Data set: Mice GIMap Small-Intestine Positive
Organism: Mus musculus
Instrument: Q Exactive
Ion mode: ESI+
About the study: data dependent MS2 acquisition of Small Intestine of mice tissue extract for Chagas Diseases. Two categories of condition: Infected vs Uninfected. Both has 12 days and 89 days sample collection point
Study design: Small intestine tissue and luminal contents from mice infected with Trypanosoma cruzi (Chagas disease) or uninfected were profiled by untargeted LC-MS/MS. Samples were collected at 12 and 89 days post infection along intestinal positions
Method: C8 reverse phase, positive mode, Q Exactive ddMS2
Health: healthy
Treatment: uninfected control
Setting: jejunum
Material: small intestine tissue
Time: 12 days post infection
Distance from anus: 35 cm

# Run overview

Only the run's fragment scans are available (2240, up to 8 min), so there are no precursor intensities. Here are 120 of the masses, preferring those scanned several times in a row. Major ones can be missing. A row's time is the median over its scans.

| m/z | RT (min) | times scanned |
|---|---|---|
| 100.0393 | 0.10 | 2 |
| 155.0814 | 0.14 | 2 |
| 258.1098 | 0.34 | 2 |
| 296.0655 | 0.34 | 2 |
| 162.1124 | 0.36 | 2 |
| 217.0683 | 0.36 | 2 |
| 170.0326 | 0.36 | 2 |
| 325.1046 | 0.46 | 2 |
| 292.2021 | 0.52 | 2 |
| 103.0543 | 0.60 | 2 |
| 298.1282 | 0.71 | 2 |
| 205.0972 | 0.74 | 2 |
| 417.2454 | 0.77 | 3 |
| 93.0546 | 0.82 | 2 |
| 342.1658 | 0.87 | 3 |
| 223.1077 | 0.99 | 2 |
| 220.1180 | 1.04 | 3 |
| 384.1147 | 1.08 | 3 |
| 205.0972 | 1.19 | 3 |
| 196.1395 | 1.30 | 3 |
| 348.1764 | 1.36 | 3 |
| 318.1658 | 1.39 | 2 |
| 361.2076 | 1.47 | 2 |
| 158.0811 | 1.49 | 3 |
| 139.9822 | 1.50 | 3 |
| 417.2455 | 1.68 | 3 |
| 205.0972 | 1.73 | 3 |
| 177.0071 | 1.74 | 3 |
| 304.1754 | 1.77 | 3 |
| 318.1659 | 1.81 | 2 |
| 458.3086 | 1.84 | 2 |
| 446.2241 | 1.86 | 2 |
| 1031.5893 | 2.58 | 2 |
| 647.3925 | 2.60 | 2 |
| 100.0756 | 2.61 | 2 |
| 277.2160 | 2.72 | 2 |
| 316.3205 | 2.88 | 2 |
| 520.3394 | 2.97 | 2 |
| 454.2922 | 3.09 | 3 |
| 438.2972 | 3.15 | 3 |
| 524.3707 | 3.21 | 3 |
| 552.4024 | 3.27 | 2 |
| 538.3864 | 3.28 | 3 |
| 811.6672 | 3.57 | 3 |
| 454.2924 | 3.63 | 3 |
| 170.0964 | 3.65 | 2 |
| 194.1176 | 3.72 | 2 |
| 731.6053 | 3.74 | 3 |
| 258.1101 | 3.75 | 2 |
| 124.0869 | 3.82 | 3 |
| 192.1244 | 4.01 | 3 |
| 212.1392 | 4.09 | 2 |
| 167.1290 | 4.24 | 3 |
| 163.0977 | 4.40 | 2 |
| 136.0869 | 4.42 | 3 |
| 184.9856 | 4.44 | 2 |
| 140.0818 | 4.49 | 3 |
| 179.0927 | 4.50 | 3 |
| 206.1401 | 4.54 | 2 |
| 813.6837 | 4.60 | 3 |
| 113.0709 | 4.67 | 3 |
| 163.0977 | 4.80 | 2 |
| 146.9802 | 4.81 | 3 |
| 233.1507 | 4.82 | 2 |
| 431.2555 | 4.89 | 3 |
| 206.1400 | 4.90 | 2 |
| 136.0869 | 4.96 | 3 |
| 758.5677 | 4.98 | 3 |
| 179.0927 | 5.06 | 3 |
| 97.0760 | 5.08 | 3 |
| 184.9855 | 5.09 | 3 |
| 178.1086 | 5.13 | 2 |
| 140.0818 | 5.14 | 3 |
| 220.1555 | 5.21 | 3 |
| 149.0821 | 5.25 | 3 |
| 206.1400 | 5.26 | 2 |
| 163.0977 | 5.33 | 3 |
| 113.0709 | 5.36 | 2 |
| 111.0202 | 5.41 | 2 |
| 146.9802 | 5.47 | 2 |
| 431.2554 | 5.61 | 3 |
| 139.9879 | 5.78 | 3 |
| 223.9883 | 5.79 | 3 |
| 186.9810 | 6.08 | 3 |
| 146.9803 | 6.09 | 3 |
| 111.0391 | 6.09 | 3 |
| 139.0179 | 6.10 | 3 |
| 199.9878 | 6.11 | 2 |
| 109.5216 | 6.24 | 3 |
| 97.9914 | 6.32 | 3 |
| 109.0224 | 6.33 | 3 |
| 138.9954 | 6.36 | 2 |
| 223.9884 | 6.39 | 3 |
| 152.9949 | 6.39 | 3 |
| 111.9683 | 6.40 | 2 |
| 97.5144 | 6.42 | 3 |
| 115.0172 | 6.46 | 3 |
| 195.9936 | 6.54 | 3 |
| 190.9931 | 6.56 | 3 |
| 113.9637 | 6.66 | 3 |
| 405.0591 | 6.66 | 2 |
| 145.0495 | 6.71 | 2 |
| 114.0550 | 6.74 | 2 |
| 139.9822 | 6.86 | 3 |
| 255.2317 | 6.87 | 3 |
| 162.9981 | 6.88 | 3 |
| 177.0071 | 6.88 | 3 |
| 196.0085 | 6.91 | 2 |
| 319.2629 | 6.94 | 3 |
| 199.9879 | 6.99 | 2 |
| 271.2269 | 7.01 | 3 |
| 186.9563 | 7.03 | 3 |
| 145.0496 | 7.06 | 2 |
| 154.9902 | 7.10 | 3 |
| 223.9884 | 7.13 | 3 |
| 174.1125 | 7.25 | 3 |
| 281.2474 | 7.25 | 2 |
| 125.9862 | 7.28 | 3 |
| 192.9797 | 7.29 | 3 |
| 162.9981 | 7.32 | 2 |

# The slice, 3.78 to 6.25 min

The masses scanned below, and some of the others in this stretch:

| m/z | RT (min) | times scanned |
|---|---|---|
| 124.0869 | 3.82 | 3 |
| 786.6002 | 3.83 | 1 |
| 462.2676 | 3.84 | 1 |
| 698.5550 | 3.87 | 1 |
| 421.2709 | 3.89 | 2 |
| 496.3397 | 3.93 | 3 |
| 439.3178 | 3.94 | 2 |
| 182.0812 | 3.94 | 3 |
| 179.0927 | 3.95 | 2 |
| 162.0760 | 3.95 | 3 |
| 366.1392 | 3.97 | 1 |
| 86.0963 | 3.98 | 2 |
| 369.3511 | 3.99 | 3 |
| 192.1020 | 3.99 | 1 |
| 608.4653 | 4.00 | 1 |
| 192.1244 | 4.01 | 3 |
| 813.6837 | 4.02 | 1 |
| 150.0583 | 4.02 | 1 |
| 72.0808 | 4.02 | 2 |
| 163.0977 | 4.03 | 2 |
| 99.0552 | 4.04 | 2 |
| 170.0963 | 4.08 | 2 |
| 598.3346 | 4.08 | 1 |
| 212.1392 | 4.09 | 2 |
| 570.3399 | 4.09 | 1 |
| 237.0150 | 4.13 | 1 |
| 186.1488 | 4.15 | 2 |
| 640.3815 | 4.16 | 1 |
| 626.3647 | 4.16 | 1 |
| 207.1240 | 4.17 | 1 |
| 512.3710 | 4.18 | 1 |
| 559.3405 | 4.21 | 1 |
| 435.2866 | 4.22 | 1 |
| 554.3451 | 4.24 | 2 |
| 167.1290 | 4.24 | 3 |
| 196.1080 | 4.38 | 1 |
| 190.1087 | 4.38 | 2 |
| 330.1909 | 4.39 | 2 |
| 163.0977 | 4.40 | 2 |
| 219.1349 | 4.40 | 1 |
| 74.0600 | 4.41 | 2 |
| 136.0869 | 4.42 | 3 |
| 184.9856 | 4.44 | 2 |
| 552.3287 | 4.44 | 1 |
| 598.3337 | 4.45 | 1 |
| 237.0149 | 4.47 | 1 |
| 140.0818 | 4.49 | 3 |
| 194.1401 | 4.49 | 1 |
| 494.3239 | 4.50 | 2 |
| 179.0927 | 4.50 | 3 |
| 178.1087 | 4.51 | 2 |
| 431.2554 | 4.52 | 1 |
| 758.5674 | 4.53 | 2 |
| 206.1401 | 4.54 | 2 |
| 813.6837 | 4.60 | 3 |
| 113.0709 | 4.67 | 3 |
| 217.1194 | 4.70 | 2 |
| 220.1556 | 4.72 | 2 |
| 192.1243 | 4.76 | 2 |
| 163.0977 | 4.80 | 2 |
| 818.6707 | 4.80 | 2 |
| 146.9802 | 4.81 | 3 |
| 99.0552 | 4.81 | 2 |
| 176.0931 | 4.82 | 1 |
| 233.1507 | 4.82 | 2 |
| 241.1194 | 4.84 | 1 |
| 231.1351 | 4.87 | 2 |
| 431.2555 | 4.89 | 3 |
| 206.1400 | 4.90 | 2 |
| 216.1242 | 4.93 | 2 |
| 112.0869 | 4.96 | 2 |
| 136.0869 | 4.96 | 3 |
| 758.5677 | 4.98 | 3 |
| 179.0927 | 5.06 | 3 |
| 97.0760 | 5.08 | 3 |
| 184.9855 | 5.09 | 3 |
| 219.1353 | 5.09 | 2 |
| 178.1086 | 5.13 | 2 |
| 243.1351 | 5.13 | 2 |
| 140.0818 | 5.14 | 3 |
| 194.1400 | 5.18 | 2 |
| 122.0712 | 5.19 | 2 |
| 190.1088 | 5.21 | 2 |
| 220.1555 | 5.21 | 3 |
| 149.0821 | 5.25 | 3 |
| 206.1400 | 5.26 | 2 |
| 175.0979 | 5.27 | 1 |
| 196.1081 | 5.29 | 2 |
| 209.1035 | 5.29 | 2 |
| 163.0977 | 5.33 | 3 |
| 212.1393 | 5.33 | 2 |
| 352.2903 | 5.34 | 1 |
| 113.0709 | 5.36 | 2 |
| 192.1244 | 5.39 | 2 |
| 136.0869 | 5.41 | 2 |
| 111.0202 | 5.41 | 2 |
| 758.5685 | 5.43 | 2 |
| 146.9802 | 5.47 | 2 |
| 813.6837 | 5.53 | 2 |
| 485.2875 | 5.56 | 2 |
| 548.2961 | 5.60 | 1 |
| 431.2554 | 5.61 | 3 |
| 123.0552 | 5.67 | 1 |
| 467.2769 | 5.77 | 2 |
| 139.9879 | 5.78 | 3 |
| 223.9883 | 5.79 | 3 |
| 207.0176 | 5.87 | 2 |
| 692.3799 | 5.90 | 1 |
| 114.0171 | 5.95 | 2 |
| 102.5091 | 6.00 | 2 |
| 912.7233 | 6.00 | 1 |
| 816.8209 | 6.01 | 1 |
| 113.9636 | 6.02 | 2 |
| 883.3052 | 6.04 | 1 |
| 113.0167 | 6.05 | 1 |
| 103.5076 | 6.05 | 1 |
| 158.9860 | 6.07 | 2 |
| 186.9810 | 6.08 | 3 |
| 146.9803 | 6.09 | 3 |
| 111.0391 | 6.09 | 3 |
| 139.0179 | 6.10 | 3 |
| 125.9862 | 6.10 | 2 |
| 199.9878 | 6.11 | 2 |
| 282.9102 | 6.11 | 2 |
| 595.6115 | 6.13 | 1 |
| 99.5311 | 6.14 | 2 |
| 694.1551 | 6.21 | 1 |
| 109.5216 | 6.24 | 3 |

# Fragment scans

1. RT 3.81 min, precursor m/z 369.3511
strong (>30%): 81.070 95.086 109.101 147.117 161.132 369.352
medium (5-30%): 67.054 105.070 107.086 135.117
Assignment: Composition C27H45+; not identified further. Likely class: Steroids and steroid derivatives.
Peak formulas, by exact mass: 67.054 C5H7+; 81.070 C6H9+; 95.086 C7H11+; 105.070 C8H9+; 107.086 C8H11+; 109.101 C8H13+; 135.117 C10H15+; 147.117 C11H15+; 161.132 C12H17+; 369.352 C27H45+ precursor

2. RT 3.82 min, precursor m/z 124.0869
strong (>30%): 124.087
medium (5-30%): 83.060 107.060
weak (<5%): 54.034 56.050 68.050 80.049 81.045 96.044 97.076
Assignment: Composition C6H10N3+; not identified further.
Peak formulas, by exact mass: 54.034 C3H4N+ (C3H6N2 lost); 56.050 C3H6N+ (C3H4N2 lost); 68.050 C4H6N+ (C2H4N2 lost); 80.049 C5H6N+ (CH4N2 lost); 81.045 C4H5N2+ (C2H5N lost); 83.060 C4H7N2+ (C2H3N lost); 97.076 C5H9N2+ (HCN lost); 107.060 C6H7N2+ (NH3 lost); 124.087 C6H10N3+ precursor

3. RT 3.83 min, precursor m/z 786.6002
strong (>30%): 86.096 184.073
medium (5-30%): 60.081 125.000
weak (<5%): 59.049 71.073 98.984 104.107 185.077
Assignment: Level 3: PC 36:2 | C44H84NO8P | [M+H]+.
Peak formulas, by exact mass: 60.081 C3H10N+; 86.096 C5H12N+; 125.000 C2H6O4P+; 184.073 C5H15NO4P+

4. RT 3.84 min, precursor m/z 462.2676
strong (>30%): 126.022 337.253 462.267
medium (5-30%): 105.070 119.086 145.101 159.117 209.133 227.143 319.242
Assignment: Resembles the [M+H-2H2O]+ spectrum of Taurocholic acid (CC(CCC(=O)NCCS(=O)(=O)O)C1CCC2C3C(O)CC4CC(O)CCC4(C)C3CC(O)C12C, m/z 480.2778); the precursor differs by -H2O. Ion formula C26H40NO4S+. The link is tentative.
Peak formulas, by exact mass: 105.070 C8H9+; 119.086 C9H11+; 126.022 C2H8NO3S+; 145.101 C11H13+; 159.117 C12H15+; 209.133 C16H17+; 319.242 C24H31+; 337.253 C24H33O+; 462.267 C26H40NO4S+ precursor

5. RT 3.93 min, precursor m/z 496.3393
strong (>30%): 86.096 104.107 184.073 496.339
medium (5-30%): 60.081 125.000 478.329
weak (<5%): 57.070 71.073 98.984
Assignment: lysophosphatidylcholine; LPC 16:0; C24H50NO7P; [M+H]+.
Peak formulas, by exact mass: 57.070 C4H9+; 60.081 C3H10N+; 86.096 C5H12N+; 104.107 C5H14NO+; 125.000 C2H6O4P+; 184.073 C5H15NO4P+; 478.329 C24H49NO6P+ (H2O lost); 496.339 C24H51NO7P+ precursor

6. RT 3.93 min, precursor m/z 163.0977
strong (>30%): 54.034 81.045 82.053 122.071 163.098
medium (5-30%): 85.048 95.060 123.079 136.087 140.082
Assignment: Composition C8H11N4+; not identified further.
Peak formulas, by exact mass: 54.034 C3H4N+; 81.045 C4H5N2+ (C4H6N2 lost); 95.060 C5H7N2+ (C3H4N2 lost); 122.071 C6H8N3+ (C2H3N lost); 123.079 C6H9N3+•; 136.087 C7H10N3+ (HCN lost); 163.098 C8H11N4+ precursor

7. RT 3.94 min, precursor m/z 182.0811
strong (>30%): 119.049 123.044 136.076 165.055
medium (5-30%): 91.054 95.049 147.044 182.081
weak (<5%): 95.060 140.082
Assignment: Composition C9H12NO3+; not identified further. Likely class: Carboxylic acids and derivatives.
Peak formulas, by exact mass: 91.054 C7H7+ (C2H5NO3 lost); 95.049 C6H7O+ (C3H5NO2 lost); 119.049 C8H7O+ (CH5NO2 lost); 123.044 C7H7O2+ (C2H5NO lost); 136.076 C8H10NO+ (CH2O2 lost); 147.044 C9H7O2+ (H2O + NH3 lost); 165.055 C9H9O3+ (NH3 lost); 182.081 C9H12NO3+ precursor

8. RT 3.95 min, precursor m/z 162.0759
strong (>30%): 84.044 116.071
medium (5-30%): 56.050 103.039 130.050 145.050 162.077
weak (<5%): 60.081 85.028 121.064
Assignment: Neutral formula C6H11NO4 ([M+H]+); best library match Glutamic acid gamma methyl ester, SMILES COC(=O)CCC(N)C(=O)O.
Peak formulas, by exact mass: 56.050 C3H6N+; 84.044 C4H6NO+ (C2H6O3 lost); 85.028 C4H5O2+ (C2H7NO2 lost); 103.039 C4H7O3+ (C2H5NO lost); 116.071 C5H10NO2+ (CH2O2 lost); 130.050 C5H8NO3+ (CH4O lost); 145.050 C6H9O4+ (NH3 lost); 162.077 C6H12NO4+ precursor

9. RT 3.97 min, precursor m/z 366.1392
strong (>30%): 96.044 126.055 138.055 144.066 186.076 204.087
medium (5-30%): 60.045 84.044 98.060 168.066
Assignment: Composition C14H24NO10+; not identified further. Likely class: Organooxygen compounds.
Peak formulas, by exact mass: 60.045 C2H6NO+; 84.044 C4H6NO+; 96.044 C5H6NO+; 98.060 C5H8NO+; 126.055 C6H8NO2+; 138.055 C7H8NO2+; 144.066 C6H10NO3+; 168.066 C8H10NO3+; 186.076 C8H12NO4+; 204.087 C8H14NO5+

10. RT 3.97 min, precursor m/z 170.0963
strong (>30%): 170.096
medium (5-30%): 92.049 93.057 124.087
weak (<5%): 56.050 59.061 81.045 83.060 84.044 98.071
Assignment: Composition C12H12N+; not identified further.
Peak formulas, by exact mass: 56.050 C3H6N+; 92.049 C6H6N+ (C6H6 lost); 93.057 C6H7N+•; 170.096 C12H12N+ precursor

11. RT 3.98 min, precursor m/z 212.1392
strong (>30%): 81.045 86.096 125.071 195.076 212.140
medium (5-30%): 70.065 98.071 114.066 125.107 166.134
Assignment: C10H18N3O2+; most likely C10H17N3O2 as [M+H]+. No structure assigned. Likely class: Carboxylic acids and derivatives.
Peak formulas, by exact mass: 70.065 C4H8N+; 81.045 C4H5N2+; 86.096 C5H12N+; 98.071 C4H8N3+; 114.066 C4H8N3O+ (C6H10O lost); 125.071 C6H9N2O+ (C4H9NO lost); 125.107 C7H13N2+ (C3H5NO2 lost); 166.134 C9H16N3+ (CH2O2 lost); 212.140 C10H18N3O2+ precursor

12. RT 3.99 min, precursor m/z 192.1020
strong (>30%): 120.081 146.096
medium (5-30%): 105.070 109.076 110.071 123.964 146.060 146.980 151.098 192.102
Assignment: Composition C11H14NO2+; not identified further.
Peak formulas, by exact mass: 105.070 C8H9+ (C3H5NO2 lost); 120.081 C8H10N+ (C3H4O2 lost); 146.060 C9H8NO+ (C2H6O lost); 146.096 C10H12N+ (CH2O2 lost); 192.102 C11H14NO2+ precursor

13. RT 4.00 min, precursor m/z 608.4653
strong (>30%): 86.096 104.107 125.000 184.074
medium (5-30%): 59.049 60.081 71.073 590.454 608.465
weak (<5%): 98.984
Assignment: [M+H]+ of LPC 24:0, C32H66NO7P (rule-based lipid annotation).
Peak formulas, by exact mass: 59.049 C3H7O+; 60.081 C3H10N+; 86.096 C5H12N+; 98.984 H4O4P+; 104.107 C5H14NO+; 125.000 C2H6O4P+; 184.074 C5H15NO4P+; 590.454 C32H65NO6P+ (H2O lost); 608.465 C32H67NO7P+ precursor

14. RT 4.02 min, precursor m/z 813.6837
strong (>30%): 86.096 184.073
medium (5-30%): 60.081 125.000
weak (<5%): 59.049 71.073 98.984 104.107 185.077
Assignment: Level 3: SM 42:2;O2 | C47H93N2O6P | [M+H]+.
Peak formulas, by exact mass: 60.081 C3H10N+; 86.096 C5H12N+; 98.984 H4O4P+; 125.000 C2H6O4P+; 184.073 C5H15NO4P+

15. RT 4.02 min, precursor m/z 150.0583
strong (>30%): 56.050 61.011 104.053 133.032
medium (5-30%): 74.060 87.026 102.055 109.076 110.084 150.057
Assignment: Methionine, C5H11NO2S, [M+H]+, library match (level 2). SMILES CSCCC(N)C(=O)O.
Peak formulas, by exact mass: 56.050 C3H6N+ (C2H6O2S lost); 61.011 C2H5S+ (C3H7NO2 lost); 74.060 C3H8NO+ (C2H4OS lost); 87.026 C4H7S+ (CH5NO2 lost); 102.055 C4H8NO2+ (CH4S lost); 104.053 C4H10NS+ (CH2O2 lost); 133.032 C5H9O2S+ (NH3 lost); 150.057 C5H12NO2S+ precursor

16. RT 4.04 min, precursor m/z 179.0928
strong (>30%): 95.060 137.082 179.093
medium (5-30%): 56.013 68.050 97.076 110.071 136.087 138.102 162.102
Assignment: Composition C8H11N4O+; not identified further.
Peak formulas, by exact mass: 56.013 C2H2NO+; 68.050 C4H6N+; 95.060 C5H7N2+ (C3H4N2O lost); 97.076 C5H9N2+ (C3H2N2O lost); 110.071 C5H8N3+ (C3H3NO lost); 136.087 C7H10N3+ (HNCO lost); 137.082 C6H9N4+ (C2H2O lost); 179.093 C8H11N4O+ precursor

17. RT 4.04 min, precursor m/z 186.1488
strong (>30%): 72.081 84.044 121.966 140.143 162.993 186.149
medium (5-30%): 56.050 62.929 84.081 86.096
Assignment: Composition C10H20NO2+; not identified further.
Peak formulas, by exact mass: 56.050 C3H6N+; 72.081 C4H10N+; 84.044 C4H6NO+; 84.081 C5H10N+; 86.096 C5H12N+; 140.143 C9H18N+ (CH2O2 lost); 186.149 C10H20NO2+ precursor

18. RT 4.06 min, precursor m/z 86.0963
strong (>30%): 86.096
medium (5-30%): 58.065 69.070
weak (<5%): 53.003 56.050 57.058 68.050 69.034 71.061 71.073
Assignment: Composition C5H12N+; not identified further.
Peak formulas, by exact mass: 56.050 C3H6N+ (C2H6 lost); 58.065 C3H8N+ (C2H4 lost); 69.070 C5H9+ (NH3 lost); 86.096 C5H12N+ precursor

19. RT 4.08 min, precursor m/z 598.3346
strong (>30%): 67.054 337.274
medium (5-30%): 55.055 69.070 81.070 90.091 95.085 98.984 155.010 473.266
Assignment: Ranked ion formulas (unconfirmed): C27H53NO11P+, score 0.71; C32H49NNaO8+, score 0.26. Top candidate: [M+H]+ of C27H52NO11P. Assuming C27H53NO11P+: assigned product ions: 473.266 C24H42O7P+, 337.274 C21H37O3+, 155.010 C3H8O5P+, 98.984 H4O4P+, 95.085 C7H11+, 90.091 C4H12NO+, 81.070 C6H9+, 69.070 C5H9+, 67.054 C5H7+, 55.055 C4H7+.

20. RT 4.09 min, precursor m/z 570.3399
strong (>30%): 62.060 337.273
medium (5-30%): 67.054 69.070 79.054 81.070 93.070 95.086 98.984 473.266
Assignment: By mass alone: 95.086 C7H11+, 93.070 C7H9+, 81.070 C6H9+, 79.054 C6H7+, 69.070 C5H9+, 67.054 C5H7+, 62.060 C2H8NO+. Ranked ion formulas (unconfirmed): C26H53NO10P+, score 0.43; C31H49NNaO7+, score 0.11.

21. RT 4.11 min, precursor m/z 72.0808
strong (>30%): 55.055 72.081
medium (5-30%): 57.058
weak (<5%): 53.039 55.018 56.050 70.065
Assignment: Composition C4H10N+; not identified further.
Peak formulas, by exact mass: 55.055 C4H7+ (NH3 lost); 56.050 C3H6N+ (CH4 lost); 72.081 C4H10N+ precursor

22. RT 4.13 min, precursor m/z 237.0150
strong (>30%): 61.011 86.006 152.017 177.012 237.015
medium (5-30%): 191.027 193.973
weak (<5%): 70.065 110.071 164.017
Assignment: [M+H]+ of C10H8N2OS2; best candidate, uncertain: 2-(4,5-dihydro-1,3-thiazol-2-yl)-1,3-benzothiazol-6-ol, Oc1ccc2nc(C3=NCCS3)sc2c1. Likely class: Benzothiazoles.
Peak formulas, by exact mass: 61.011 C2H5S+; 86.006 C3H4NS+; 152.017 C7H6NOS+ (C3H3NS lost); 164.017 C8H6NOS+ (C2H3NS lost); 177.012 C8H5N2OS+ (C2H4S lost); 191.027 C9H7N2OS+ (CH2S lost); 237.015 C10H9N2OS2+ precursor
Possible structures for C10H8N2OS2 [M+H]+ (probability): 2-(4,5-dihydro-1,3-thiazol-2-yl)-1,3-benzothiazol-6-ol, Oc1ccc2nc(C3=NCCS3)sc2c1 (51%); 2-(4,5-dihydro-1,3-thiazol-2-yl)-1,2-benzothiazol-3-one, O=c1c2ccccc2sn1C1=NCCS1 (4%); 2-(4,5-dihydro-1,3-thiazol-2-yl)-1,3-benzothiazol-4-ol, Oc1cccc2sc(C3=NCCS3)nc12 (4%); none of these (41%)

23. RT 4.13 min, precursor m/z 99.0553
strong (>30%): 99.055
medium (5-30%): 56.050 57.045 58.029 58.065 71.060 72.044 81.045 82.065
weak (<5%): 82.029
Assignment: Composition C4H7N2O+; not identified further.
Peak formulas, by exact mass: 56.050 C3H6N+ (HNCO lost); 57.045 C2H5N2+ (C2H2O lost); 58.029 C2H4NO+ (C2H3N lost); 71.060 C3H7N2+ (CO lost); 72.044 C3H6NO+ (HCN lost); 81.045 C4H5N2+ (H2O lost); 82.029 C4H4NO+ (NH3 lost); 99.055 C4H7N2O+ precursor

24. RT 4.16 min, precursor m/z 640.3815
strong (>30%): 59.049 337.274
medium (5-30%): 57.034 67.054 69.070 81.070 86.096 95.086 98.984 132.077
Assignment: By mass alone: 95.086 C7H11+, 86.096 C5H12N+, 81.070 C6H9+, 69.070 C5H9+, 67.054 C5H7+, 59.049 C3H7O+, 57.034 C3H5O+.

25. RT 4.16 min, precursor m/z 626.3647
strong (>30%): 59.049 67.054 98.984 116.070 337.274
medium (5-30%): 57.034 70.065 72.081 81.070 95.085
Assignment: By mass alone: 116.070 C5H10NO2+, 95.085 C7H11+, 81.070 C6H9+, 72.081 C4H10N+, 70.065 C4H8N+, 67.054 C5H7+, 59.049 C3H7O+, 57.034 C3H5O+.

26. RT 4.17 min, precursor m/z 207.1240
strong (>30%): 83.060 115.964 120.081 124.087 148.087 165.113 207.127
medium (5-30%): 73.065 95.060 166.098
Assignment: C10H15N4O+; most likely C10H14N4O as [M+H]+. No structure assigned.
Peak formulas, by exact mass: 73.065 C4H9O+; 83.060 C4H7N2+; 95.060 C5H7N2+; 120.081 C8H10N+ (C2H5N3O lost); 124.087 C6H10N3+ (C4H5NO lost); 148.087 C8H10N3+ (C2H5NO lost); 165.113 C8H13N4+ (C2H2O lost); 166.098 C8H12N3O+ (C2H3N lost)

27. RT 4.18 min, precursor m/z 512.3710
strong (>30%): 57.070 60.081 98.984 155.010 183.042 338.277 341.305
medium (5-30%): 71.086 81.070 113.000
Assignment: Best ion formula, uncertain: C25H55NO7P+.
Peak formulas, by exact mass: 57.070 C4H9+; 71.086 C5H11+; 81.070 C6H9+; 98.984 H4O4P+; 113.000 CH6O4P+; 155.010 C3H8O5P+; 183.042 C5H12O5P+; 341.305 C21H41O3+

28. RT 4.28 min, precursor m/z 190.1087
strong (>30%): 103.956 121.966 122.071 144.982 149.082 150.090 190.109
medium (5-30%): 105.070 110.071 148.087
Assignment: Composition C9H12N5+; not identified further. This scan alone may not settle the call.
Peak formulas, by exact mass: 110.071 C5H8N3+ (C4H4N2 lost); 122.071 C6H8N3+ (C3H4N2 lost); 148.087 C8H10N3+ (CH2N2 lost); 149.082 C7H9N4+ (C2H3N lost); 150.090 C7H10N4+•; 190.109 C9H12N5+ precursor

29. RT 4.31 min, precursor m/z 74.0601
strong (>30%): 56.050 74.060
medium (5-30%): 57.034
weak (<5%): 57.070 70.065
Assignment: [M+H]+ of C3H7NO; best candidate, uncertain: Aminoacetone, CC(=O)CN.
Peak formulas, by exact mass: 56.050 C3H6N+ (H2O lost); 57.034 C3H5O+ (NH3 lost); 74.060 C3H8NO+ precursor
Possible structures for C3H7NO [M+H]+ (probability): Aminoacetone, CC(=O)CN (52%); none of these (48%)

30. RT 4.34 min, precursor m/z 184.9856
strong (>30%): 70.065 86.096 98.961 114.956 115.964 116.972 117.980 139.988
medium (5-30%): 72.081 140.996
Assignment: Likely inorganic or metal-containing ion.

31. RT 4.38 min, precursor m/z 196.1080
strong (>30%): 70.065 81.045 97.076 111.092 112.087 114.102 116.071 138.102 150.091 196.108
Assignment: [M+H]+ of C9H13N3O2; best candidate, uncertain: 1-(1H-imidazol-5-ylmethyl)pyrrolidine-2-carboxylic acid, O=C(O)C1CCCN1Cc1cnc[nH]1.
Peak formulas, by exact mass: 70.065 C4H8N+; 81.045 C4H5N2+; 97.076 C5H9N2+ (C4H5NO2 lost); 111.092 C6H11N2+ (C3H3NO2 lost); 112.087 C5H10N3+ (C4H4O2 lost); 114.102 C5H12N3+ (C4H2O2 lost); 116.071 C5H10NO2+ (C4H4N2 lost); 138.102 C7H12N3+ (C2H2O2 lost); 196.108 C9H14N3O2+ precursor
Possible structures for C9H13N3O2 [M+H]+ (probability): 1-(1H-imidazol-5-ylmethyl)pyrrolidine-2-carboxylic acid, O=C(O)C1CCCN1Cc1cnc[nH]1 (58%); 3-(1H-imidazol-5-yl)-2-(prop-2-enylamino)propanoic acid, C=CCNC(Cc1cnc[nH]1)C(=O)O (5%); none of these (37%)

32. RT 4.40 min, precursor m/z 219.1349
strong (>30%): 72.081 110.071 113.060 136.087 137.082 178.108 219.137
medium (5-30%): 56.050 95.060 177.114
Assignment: Best ion formula, uncertain: C10H15N6+.
Peak formulas, by exact mass: 56.050 C3H6N+; 72.081 C4H10N+; 95.060 C5H7N2+; 110.071 C5H8N3+; 136.087 C7H10N3+ (C3H5N3 lost); 137.082 C6H9N4+ (C4H6N2 lost); 178.108 C8H12N5+ (C2H3N lost); 219.137 C10H15N6+ precursor

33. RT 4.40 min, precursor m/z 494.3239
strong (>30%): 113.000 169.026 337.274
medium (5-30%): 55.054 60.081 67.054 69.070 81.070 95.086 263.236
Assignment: C24H49NO7P+; most likely C24H45O7P as [M+NH4]+. No structure assigned. Likely class: Glycerophospholipids.
Peak formulas, by exact mass: 55.054 C4H7+; 67.054 C5H7+; 69.070 C5H9+; 81.070 C6H9+; 95.086 C7H11+; 113.000 CH6O4P+; 169.026 C4H10O5P+; 263.236 C18H31O+; 337.274 C21H37O3+

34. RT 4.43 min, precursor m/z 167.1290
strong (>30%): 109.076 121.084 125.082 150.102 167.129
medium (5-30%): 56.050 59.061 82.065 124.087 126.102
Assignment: Composition C8H15N4+; not identified further.
Peak formulas, by exact mass: 56.050 C3H6N+; 59.061 C2H7N2+; 82.065 C5H8N+ (C3H7N3 lost); 109.076 C6H9N2+ (C2H6N2 lost); 124.087 C6H10N3+ (C2H5N lost); 125.082 C5H9N4+ (C3H6 lost); 126.102 C6H12N3+ (C2H3N lost); 150.102 C8H12N3+ (NH3 lost); 167.129 C8H15N4+ precursor

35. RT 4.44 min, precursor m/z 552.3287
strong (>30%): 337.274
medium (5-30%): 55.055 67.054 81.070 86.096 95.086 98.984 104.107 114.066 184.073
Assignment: Best ion formula, uncertain: C31H47NNaO6+. This ion alone may not settle the call.
Peak formulas, by exact mass: 55.055 C4H7+; 67.054 C5H7+; 81.070 C6H9+; 86.096 C5H12N+; 95.086 C7H11+; 104.107 C5H14NO+; 337.274 C21H37O3+

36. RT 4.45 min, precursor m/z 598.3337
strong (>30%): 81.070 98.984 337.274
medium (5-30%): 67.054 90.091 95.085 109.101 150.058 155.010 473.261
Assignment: By mass alone: 109.101 C8H13+, 95.085 C7H11+, 90.091 C4H12NO+, 81.070 C6H9+, 67.054 C5H7+. Ranked ion formulas (unconfirmed): C27H53NO11P+, score 0.47.

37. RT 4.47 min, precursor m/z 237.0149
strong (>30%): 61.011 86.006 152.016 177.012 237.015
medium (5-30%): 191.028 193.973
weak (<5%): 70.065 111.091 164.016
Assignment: [M+H]+ of C10H8N2OS2; best candidate, uncertain: 2-(4,5-dihydro-1,3-thiazol-2-yl)-1,3-benzothiazol-6-ol, Oc1ccc2nc(C3=NCCS3)sc2c1. Likely class: Benzothiazoles.
Peak formulas, by exact mass: 61.011 C2H5S+; 86.006 C3H4NS+; 152.016 C7H6NOS+ (C3H3NS lost); 164.016 C8H6NOS+ (C2H3NS lost); 177.012 C8H5N2OS+ (C2H4S lost); 191.028 C9H7N2OS+ (CH2S lost); 237.015 C10H9N2OS2+ precursor
Possible structures for C10H8N2OS2 [M+H]+ (probability): 2-(4,5-dihydro-1,3-thiazol-2-yl)-1,3-benzothiazol-6-ol, Oc1ccc2nc(C3=NCCS3)sc2c1 (54%); none of these (46%)

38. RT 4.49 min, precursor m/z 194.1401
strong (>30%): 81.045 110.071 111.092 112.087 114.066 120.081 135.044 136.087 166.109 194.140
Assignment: Best ion formula, uncertain: C9H16N5+.
Peak formulas, by exact mass: 81.045 C4H5N2+; 110.071 C5H8N3+ (C4H8N2 lost); 111.092 C6H11N2+ (C3H5N3 lost); 112.087 C5H10N3+ (C4H6N2 lost); 136.087 C7H10N3+ (C2H6N2 lost); 166.109 C7H12N5+ (C2H4 lost); 194.140 C9H16N5+ precursor

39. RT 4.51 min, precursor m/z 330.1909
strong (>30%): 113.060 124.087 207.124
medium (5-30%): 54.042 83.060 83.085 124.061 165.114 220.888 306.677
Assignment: By mass alone: 165.114 C8H13N4+, 124.087 C6H10N3+, 113.060 C6H9O2+, 83.085 C6H11+, 83.060 C4H7N2+.

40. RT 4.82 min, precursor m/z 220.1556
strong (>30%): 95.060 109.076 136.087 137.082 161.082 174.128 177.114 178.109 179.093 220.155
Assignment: Best ion formula, uncertain: C11H18N5+.
Peak formulas, by exact mass: 95.060 C5H7N2+; 109.076 C6H9N2+; 136.087 C7H10N3+ (C4H8N2 lost); 137.082 C6H9N4+ (C5H9N lost); 161.082 C8H9N4+ (C3H9N lost); 178.109 C8H12N5+ (C3H6 lost); 220.155 C11H18N5+ precursor

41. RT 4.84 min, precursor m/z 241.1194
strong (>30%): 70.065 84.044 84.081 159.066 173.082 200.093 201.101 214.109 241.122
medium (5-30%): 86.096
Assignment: Losses from the precursor: HCN to 214.109. By mass alone: 173.082 C9H9N4+, 159.066 C8H7N4+, 86.096 C5H12N+, 84.081 C5H10N+, 84.044 C4H6NO+, 70.065 C4H8N+.

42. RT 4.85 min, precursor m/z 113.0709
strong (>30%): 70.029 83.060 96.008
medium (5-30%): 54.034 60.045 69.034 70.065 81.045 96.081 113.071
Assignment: C5H9N2O+; most likely C5H8N2O as [M+H]+. No structure assigned.
Peak formulas, by exact mass: 54.034 C3H4N+ (C2H5NO lost); 60.045 C2H6NO+ (C3H3N lost); 69.034 C4H5O+ (CH4N2 lost); 70.029 C3H4NO+ (C2H5N lost); 70.065 C4H8N+ (HNCO lost); 81.045 C4H5N2+ (CH4O lost); 83.060 C4H7N2+ (CH2O lost); 113.071 C5H9N2O+ precursor
Possible structures for C5H8N2O [M+H]+ (probability): 2H-pyrimidin-1-ylmethanol, OCN1C=CC=NC1 (13%); none of these (87%)

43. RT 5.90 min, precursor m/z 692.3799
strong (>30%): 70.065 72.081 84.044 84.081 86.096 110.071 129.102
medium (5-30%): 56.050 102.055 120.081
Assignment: By mass alone: 129.102 C6H13N2O+, 120.081 C8H10N+, 110.071 C5H8N3+, 102.055 C4H8NO2+, 86.096 C5H12N+, 84.081 C5H10N+, 84.044 C4H6NO+, 72.081 C4H10N+, 70.065 C4H8N+, 56.050 C3H6N+.

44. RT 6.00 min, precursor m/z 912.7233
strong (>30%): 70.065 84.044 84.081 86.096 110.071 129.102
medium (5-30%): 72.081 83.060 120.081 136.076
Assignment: By mass alone: 136.076 C8H10NO+, 129.102 C6H13N2O+, 120.081 C8H10N+, 110.071 C5H8N3+, 86.096 C5H12N+, 84.081 C5H10N+, 84.044 C4H6NO+, 83.060 C4H7N2+, 72.081 C4H10N+, 70.065 C4H8N+.

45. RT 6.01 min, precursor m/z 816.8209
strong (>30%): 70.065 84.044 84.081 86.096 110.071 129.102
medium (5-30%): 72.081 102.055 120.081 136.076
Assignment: By mass alone: 136.076 C8H10NO+, 129.102 C6H13N2O+, 120.081 C8H10N+, 110.071 C5H8N3+, 102.055 C4H8NO2+, 86.096 C5H12N+, 84.081 C5H10N+, 84.044 C4H6NO+, 72.081 C4H10N+, 70.065 C4H8N+.

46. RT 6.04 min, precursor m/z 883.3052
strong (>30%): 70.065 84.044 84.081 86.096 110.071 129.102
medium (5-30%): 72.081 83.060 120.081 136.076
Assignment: By mass alone: 136.076 C8H10NO+, 129.102 C6H13N2O+, 120.081 C8H10N+, 110.071 C5H8N3+, 86.096 C5H12N+, 84.081 C5H10N+, 84.044 C4H6NO+, 83.060 C4H7N2+, 72.081 C4H10N+, 70.065 C4H8N+.

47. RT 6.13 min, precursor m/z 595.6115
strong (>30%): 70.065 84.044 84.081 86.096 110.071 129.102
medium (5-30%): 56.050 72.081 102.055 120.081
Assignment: By mass alone: 129.102 C6H13N2O+, 120.081 C8H10N+, 110.071 C5H8N3+, 102.055 C4H8NO2+, 86.096 C5H12N+, 84.081 C5H10N+, 84.044 C4H6NO+, 72.081 C4H10N+, 70.065 C4H8N+, 56.050 C3H6N+. Ranked ion formulas (unconfirmed): C38H79N2O2+, score 0.19.

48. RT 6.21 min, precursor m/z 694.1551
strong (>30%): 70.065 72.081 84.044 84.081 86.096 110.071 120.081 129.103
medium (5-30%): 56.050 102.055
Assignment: By mass alone: 129.103 C6H13N2O+, 120.081 C8H10N+, 110.071 C5H8N3+, 102.055 C4H8NO2+, 86.096 C5H12N+, 84.081 C5H10N+, 84.044 C4H6NO+, 72.081 C4H10N+, 70.065 C4H8N+, 56.050 C3H6N+. Ranked ion formulas (unconfirmed): C29H32N3O15S+, score 0.39.

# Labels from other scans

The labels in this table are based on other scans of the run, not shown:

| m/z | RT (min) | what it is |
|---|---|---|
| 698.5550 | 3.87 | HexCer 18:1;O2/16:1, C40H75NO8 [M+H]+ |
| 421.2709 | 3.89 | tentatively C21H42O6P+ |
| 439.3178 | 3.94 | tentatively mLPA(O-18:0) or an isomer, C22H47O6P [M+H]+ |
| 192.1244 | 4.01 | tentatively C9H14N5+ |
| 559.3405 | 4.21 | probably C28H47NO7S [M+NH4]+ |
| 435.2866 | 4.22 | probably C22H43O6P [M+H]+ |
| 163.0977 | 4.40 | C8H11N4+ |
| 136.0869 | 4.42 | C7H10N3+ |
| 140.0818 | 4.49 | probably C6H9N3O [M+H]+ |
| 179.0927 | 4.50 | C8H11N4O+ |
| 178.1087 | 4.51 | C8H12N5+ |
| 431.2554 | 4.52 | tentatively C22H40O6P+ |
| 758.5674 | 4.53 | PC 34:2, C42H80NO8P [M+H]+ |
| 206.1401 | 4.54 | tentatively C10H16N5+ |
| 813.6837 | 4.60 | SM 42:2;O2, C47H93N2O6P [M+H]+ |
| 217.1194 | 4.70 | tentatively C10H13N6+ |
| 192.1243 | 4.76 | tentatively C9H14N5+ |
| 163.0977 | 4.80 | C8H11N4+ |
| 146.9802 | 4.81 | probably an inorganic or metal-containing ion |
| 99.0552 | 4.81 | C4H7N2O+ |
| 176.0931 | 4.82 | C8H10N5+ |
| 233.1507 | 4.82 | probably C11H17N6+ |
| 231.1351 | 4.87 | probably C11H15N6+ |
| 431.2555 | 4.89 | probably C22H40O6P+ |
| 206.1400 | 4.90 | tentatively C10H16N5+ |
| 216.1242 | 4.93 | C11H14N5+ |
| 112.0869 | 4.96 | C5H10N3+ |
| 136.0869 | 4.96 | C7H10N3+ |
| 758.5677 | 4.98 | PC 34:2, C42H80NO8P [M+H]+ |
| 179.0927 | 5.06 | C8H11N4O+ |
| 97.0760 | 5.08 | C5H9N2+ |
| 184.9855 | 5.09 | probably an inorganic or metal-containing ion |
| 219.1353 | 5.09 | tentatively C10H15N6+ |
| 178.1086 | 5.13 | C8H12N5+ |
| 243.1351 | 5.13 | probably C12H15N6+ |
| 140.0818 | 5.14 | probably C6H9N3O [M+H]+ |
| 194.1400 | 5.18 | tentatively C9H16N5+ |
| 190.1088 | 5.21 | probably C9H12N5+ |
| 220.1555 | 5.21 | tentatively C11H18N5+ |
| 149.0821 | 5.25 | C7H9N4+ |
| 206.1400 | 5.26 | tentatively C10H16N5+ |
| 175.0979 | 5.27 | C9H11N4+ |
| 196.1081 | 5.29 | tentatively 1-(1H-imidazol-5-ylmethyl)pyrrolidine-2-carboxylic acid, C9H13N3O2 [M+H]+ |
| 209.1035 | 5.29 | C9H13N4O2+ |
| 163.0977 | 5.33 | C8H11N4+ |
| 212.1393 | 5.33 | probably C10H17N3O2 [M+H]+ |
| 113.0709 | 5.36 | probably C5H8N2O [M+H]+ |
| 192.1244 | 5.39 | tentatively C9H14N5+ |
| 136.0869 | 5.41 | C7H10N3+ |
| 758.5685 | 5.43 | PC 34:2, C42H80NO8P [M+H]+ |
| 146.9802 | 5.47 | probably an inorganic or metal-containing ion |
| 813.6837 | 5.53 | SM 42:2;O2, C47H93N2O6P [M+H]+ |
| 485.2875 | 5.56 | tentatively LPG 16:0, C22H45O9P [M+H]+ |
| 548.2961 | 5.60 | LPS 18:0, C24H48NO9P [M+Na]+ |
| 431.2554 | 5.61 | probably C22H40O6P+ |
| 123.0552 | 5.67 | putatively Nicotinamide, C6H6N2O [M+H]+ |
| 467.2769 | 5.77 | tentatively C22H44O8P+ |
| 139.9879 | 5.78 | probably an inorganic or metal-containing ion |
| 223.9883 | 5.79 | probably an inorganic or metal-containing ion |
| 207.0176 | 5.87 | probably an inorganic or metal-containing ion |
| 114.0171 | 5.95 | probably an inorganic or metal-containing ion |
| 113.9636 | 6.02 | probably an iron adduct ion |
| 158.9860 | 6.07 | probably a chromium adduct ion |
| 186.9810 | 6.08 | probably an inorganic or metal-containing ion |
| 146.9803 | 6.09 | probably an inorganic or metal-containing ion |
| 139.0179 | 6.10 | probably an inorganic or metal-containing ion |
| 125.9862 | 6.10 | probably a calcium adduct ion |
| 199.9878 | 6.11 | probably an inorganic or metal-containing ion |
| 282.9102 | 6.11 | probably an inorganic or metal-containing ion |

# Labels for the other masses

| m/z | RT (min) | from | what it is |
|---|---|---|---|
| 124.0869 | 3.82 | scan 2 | C6H10N3+ |
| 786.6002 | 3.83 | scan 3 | PC 36:2, C44H84NO8P [M+H]+ |
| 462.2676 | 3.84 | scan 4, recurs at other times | C26H40NO4S+ (perhaps background, or a peak's tail) |
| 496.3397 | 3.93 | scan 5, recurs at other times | LPC 16:0, C24H50NO7P [M+H]+ (perhaps background, or a peak's tail) |
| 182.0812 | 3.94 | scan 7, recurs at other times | C9H12NO3+ (perhaps background, or a peak's tail) |
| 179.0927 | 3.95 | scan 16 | C8H11N4O+ |
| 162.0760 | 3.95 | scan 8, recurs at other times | putatively Glutamic acid gamma methyl ester, C6H11NO4 [M+H]+ (perhaps background, or a peak's tail) |
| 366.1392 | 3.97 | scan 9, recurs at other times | C14H24NO10+ (perhaps background, or a peak's tail) |
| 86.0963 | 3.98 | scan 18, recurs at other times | C5H12N+ (perhaps background, or a peak's tail) |
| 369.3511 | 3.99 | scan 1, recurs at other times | C27H45+ (perhaps background, or a peak's tail) |
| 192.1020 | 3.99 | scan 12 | C11H14NO2+ |
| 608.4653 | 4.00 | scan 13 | LPC 24:0, C32H66NO7P [M+H]+ |
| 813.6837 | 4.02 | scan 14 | SM 42:2;O2, C47H93N2O6P [M+H]+ |
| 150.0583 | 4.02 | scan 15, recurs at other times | putatively Methionine, C5H11NO2S [M+H]+ (perhaps background, or a peak's tail) |
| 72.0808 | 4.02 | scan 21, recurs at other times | C4H10N+ (perhaps background, or a peak's tail) |
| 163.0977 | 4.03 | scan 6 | C8H11N4+ |
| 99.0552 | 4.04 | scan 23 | C4H7N2O+ |
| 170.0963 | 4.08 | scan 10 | C12H12N+ |
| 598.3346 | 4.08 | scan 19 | unknown |
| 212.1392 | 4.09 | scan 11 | probably C10H17N3O2 [M+H]+ |
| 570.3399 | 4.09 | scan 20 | unknown |
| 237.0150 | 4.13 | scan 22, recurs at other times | tentatively 2-(4,5-dihydro-1,3-thiazol-2-yl)-1,3-benzothiazol-6-ol, C10H8N2OS2 [M+H]+ (perhaps background, or a peak's tail) |
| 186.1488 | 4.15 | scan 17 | C10H20NO2+ |
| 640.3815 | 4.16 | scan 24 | unknown |
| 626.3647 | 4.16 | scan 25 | unknown |
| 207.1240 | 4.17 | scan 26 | probably C10H14N4O [M+H]+ |
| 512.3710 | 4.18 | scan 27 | tentatively C25H55NO7P+ |
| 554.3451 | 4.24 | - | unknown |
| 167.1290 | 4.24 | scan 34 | C8H15N4+ |
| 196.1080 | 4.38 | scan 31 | tentatively 1-(1H-imidazol-5-ylmethyl)pyrrolidine-2-carboxylic acid, C9H13N3O2 [M+H]+ |
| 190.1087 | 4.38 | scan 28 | probably C9H12N5+ |
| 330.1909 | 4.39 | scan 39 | unknown |
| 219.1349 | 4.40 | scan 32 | tentatively C10H15N6+ |
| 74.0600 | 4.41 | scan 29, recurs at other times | tentatively Aminoacetone, C3H7NO [M+H]+ (perhaps background, or a peak's tail) |
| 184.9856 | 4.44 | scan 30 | probably an inorganic or metal-containing ion |
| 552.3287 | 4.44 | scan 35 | tentatively C31H47NNaO6+ |
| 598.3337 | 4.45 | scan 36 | unknown |
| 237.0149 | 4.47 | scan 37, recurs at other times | tentatively 2-(4,5-dihydro-1,3-thiazol-2-yl)-1,3-benzothiazol-6-ol, C10H8N2OS2 [M+H]+ (perhaps background, or a peak's tail) |
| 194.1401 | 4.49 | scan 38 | tentatively C9H16N5+ |
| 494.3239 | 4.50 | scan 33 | probably C24H45O7P [M+NH4]+ |
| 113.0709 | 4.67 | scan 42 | probably C5H8N2O [M+H]+ |
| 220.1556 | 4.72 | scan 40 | tentatively C11H18N5+ |
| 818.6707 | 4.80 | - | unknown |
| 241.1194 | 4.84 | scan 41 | unknown |
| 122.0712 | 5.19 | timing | probably [M+H-H2O]+ of the molecule that gives 140.0818 (C6H9N3O) |
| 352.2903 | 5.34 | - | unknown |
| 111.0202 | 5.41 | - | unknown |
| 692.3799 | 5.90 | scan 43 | unknown |
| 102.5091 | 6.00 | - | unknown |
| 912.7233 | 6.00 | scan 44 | unknown |
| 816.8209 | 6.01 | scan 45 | unknown |
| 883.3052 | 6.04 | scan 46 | unknown |
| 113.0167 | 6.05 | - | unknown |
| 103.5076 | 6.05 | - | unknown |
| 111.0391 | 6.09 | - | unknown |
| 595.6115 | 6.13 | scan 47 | unknown |
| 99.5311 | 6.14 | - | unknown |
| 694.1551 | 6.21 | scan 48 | unknown |
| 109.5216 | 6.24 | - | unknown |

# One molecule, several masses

- At 5.14 min, 2 masses probably come from one molecule, C6H9N3O: 140.0818 [M+H]+ and 122.0712 [M+H-H2O]+.